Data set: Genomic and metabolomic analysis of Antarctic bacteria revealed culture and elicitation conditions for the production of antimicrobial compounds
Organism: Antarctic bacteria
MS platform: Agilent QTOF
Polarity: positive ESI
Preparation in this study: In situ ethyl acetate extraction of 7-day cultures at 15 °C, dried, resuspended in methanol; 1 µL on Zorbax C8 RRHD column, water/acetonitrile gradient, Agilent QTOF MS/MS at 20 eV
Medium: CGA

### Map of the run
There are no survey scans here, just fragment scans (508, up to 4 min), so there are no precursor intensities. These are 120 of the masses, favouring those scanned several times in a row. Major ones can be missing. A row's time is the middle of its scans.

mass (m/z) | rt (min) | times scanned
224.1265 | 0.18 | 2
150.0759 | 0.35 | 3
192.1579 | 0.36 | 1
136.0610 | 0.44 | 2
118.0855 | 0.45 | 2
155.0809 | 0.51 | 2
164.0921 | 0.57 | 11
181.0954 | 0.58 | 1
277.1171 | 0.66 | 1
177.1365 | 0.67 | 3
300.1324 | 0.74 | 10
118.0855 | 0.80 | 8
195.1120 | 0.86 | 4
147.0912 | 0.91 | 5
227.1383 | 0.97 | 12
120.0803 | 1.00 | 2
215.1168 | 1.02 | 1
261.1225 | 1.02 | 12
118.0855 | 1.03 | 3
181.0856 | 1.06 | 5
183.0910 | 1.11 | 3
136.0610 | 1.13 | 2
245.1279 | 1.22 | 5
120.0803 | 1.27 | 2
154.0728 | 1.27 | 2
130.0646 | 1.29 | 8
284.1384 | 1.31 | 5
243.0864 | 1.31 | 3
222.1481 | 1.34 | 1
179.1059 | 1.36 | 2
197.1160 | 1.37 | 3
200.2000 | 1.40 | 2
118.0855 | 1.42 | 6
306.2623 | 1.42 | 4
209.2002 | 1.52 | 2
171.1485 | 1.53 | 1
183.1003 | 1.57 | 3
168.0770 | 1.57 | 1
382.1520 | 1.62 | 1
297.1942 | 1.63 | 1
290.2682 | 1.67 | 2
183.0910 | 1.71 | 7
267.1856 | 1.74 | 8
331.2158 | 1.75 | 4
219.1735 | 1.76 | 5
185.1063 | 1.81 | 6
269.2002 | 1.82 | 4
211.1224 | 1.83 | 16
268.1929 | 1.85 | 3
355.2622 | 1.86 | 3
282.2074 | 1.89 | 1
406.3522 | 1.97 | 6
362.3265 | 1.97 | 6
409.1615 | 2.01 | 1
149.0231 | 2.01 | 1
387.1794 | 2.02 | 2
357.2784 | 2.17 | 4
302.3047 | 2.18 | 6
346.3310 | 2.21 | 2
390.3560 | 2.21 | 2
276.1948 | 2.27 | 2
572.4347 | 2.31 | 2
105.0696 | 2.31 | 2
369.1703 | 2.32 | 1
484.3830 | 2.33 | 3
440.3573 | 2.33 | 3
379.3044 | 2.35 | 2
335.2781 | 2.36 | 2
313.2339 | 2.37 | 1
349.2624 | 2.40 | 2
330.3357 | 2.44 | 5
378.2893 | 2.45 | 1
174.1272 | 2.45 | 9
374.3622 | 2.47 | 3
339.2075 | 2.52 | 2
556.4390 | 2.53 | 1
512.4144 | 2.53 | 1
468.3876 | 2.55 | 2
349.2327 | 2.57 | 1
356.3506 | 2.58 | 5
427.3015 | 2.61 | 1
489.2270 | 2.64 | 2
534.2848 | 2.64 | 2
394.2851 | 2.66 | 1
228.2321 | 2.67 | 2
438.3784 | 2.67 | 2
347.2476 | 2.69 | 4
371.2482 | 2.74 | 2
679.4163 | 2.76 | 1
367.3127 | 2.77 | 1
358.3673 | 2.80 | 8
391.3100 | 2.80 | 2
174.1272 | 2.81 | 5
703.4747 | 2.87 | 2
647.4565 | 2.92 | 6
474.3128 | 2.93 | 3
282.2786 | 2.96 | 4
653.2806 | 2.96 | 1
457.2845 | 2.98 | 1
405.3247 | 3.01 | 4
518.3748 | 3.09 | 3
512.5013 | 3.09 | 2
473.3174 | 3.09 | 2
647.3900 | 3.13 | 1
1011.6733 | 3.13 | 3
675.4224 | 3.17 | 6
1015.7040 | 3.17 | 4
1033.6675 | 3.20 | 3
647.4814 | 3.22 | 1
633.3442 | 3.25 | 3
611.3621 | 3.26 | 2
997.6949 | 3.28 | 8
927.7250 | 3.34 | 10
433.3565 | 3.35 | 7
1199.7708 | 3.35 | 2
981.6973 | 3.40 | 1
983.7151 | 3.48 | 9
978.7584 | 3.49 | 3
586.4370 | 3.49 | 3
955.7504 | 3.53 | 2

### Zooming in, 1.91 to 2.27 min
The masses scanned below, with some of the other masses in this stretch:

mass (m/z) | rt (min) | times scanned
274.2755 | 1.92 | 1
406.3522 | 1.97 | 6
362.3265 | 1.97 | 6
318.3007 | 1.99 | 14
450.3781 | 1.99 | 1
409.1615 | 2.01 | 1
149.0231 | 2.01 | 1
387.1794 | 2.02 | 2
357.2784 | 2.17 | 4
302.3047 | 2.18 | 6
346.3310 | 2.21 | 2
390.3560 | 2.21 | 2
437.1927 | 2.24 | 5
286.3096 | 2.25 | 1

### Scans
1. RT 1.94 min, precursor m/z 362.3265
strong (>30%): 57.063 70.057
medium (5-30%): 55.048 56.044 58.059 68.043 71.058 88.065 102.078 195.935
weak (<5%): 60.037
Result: Best ion formula, uncertain: C20H44NO4+. This scan alone may not settle the call. Much of the strong signal is not assigned to this ion.

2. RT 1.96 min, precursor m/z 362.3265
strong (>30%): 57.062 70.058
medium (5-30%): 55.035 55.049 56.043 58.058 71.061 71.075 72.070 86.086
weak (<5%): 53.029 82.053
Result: Best ion formula, uncertain: C20H44NO4+. This scan alone may not settle the call. Much of the strong signal is not assigned to this ion.

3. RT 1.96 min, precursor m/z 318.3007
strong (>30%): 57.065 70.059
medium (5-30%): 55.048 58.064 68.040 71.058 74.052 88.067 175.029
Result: Best ion formula, uncertain: C18H40NO3+. This scan alone may not settle the call. Much of the strong signal is not assigned to this ion.

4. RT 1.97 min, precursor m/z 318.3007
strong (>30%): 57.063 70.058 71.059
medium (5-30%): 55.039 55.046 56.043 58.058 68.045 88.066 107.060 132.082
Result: Best ion formula, uncertain: C18H40NO3+. This scan alone may not settle the call. Much of the strong signal is not assigned to this ion.

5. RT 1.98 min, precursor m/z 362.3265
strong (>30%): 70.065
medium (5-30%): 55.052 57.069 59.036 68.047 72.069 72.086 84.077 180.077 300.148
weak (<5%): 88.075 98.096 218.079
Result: Best ion formula, uncertain: C20H44NO4+. Confidence 0.84.
Peak formulas, by exact mass: 98.096 C6H12N+ | 88.075 C4H10NO+ | 70.065 C4H8N+ | 57.069 C4H9+

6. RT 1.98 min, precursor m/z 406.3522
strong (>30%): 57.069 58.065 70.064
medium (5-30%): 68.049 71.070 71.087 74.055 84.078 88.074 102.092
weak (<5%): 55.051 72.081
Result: Best ion formula, uncertain: C22H48NO5+. Confidence 0.54.
Peak formulas, by exact mass: 102.092 C5H12NO+ | 88.074 C4H10NO+ | 72.081 C4H10N+ | 70.064 C4H8N+ | 68.049 C4H6N+ | 58.065 C3H8N+ | 57.069 C4H9+
Candidates for C22H47NO5 [M+H]+, with the chance of each: CCCCCCCCCCCCN(CCO)CCOCCOCCOCCO, p=0.32 | not listed, p=0.68

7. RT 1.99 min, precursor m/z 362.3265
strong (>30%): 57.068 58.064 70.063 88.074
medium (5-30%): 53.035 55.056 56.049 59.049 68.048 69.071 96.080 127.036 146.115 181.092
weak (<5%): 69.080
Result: Best ion formula, uncertain: C20H44NO4+. Confidence 0.70.
Peak formulas, by exact mass: 96.080 C6H10N+ | 88.074 C4H10NO+ | 69.071 C5H9+ | 68.048 C4H6N+ | 59.049 C3H7O+ | 58.064 C3H8N+ | 57.068 C4H9+ | 56.049 C3H6N+

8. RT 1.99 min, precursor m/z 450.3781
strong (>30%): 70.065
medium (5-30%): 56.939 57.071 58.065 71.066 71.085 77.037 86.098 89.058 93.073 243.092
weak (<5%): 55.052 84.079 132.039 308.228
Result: Best ion formula, uncertain: C24H52NO6+. Confidence 0.58.
Peak formulas, by exact mass: 86.098 C5H12N+ | 77.037 C6H5+ | 71.085 C5H11+ | 70.065 C4H8N+ | 58.065 C3H8N+ | 57.071 C4H9+
Candidates for C24H51NO6 [M+H]+, with the chance of each: CCCCCCCCCCCCN(CCOCCOCCO)CCOCCOCCO, p=0.20 | CCCCOCCOCCN(CCOCCOCCCC)CCOCCOCCCC, p=0.10 | not listed, p=0.70

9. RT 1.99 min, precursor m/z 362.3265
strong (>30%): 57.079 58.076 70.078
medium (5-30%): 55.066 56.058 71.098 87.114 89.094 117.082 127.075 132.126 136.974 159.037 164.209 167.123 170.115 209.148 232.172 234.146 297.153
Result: Composition C20H44NO4+; not identified further. This scan alone may not settle the call. Much of the strong signal is not assigned to this ion.

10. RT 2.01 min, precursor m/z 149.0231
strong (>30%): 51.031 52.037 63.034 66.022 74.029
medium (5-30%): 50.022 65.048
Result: Best ion formula, uncertain: C8H5O3+. This scan alone may not settle the call. Much of the strong signal is not assigned to this ion.

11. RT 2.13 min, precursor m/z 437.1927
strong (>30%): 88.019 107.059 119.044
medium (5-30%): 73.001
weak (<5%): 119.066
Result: Best ion formula, uncertain: C24H30NaO6+. This scan alone may not settle the call. Much of the strong signal is not assigned to this ion.

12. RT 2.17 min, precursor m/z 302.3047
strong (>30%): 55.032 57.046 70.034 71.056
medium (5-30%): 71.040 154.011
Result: Best ion formula, uncertain: C18H40NO2+. Much of the strong signal is not assigned to this ion.

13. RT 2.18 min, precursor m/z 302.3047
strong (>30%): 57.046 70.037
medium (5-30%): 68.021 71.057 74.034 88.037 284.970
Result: Best ion formula, uncertain: C18H40NO2+. Much of the strong signal is not assigned to this ion.

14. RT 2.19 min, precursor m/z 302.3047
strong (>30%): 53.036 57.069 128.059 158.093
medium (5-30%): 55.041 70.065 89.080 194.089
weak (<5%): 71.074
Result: Best ion formula, uncertain: C18H40NO2+. Much of the strong signal is not assigned to this ion.

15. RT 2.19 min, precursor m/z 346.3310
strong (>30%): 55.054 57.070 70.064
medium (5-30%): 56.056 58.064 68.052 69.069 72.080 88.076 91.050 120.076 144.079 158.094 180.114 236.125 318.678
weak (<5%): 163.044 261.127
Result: Likely formula C20H43NO3 ([M+H]+, ion C20H44NO3+). Confidence 0.74.
Peak formulas, by exact mass: 88.076 C4H10NO+ | 72.080 C4H10N+ | 70.064 C4H8N+ | 69.069 C5H9+ | 58.064 C3H8N+ | 57.070 C4H9+ | 55.054 C4H7+
Candidates for C20H43NO3 [M+H]+, with the chance of each: 2-[2-(2-hydroxyethoxy)ethyl-tetradecylamino]ethanol, CCCCCCCCCCCCCCN(CCO)CCOCCO, p=0.43 | 2-[2-hydroxyethyl(2-tetradecoxyethyl)amino]ethanol, CCCCCCCCCCCCCCOCCN(CCO)CCO, p=0.13 | not listed, p=0.44

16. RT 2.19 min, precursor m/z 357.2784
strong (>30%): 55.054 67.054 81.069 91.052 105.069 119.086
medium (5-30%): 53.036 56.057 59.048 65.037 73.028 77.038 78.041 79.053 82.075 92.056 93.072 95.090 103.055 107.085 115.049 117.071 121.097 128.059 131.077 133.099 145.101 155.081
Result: Best ion formula, uncertain: C24H37O2+. Confidence 0.56.
Peak formulas, by exact mass: 145.101 C11H13+ | 133.099 C10H13+ | 119.086 C9H11+ | 107.085 C8H11+ | 105.069 C8H9+ | 103.055 C8H7+ | 91.052 C7H7+ | 81.069 C6H9+ | 79.053 C6H7+ | 77.038 C6H5+ | 73.028 C3H5O2+ | 67.054 C5H7+ | 65.037 C5H5+ | 59.048 C3H7O+ | 55.054 C4H7+

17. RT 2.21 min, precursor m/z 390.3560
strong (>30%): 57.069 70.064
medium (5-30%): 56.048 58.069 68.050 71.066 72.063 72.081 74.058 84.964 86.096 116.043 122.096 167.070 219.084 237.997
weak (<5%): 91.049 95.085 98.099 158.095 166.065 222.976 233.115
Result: Low-mass fragments fit 86.096 C5H12N+, 72.081 C4H10N+, 70.064 C4H8N+, 68.050 C4H6N+, 57.069 C4H9+, 56.048 C3H6N+. Formula candidates: C22H48NO4+ 0.45.

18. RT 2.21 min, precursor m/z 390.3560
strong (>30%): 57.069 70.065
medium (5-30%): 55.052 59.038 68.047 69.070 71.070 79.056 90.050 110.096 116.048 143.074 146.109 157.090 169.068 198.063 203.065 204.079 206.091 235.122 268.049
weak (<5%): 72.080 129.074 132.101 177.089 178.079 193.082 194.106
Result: Low-mass fragments fit 70.065 C4H8N+, 69.070 C5H9+, 57.069 C4H9+. Formula candidates: C22H48NO4+ 0.34.

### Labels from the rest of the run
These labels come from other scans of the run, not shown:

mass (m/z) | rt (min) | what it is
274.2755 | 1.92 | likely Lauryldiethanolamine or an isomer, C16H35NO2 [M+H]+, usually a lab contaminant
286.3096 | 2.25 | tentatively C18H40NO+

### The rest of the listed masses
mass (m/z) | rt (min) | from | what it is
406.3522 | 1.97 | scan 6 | tentatively C22H48NO5+
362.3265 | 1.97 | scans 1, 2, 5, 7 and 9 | tentatively C20H44NO4+ (the spectrum may be mixed)
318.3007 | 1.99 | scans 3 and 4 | tentatively C18H40NO3+ (the spectrum may be mixed)
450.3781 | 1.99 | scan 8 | tentatively C24H52NO6+
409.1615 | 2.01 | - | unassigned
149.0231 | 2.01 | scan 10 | tentatively C8H5O3+ (the spectrum may be mixed)
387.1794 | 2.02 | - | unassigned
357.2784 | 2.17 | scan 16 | tentatively C24H37O2+
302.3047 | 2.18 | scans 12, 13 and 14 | tentatively C18H40NO2+ (the spectrum may be mixed)
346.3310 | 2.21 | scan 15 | probably C20H43NO3 [M+H]+
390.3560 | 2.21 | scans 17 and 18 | unassigned
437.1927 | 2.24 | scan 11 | tentatively C24H30NaO6+ (the spectrum may be mixed)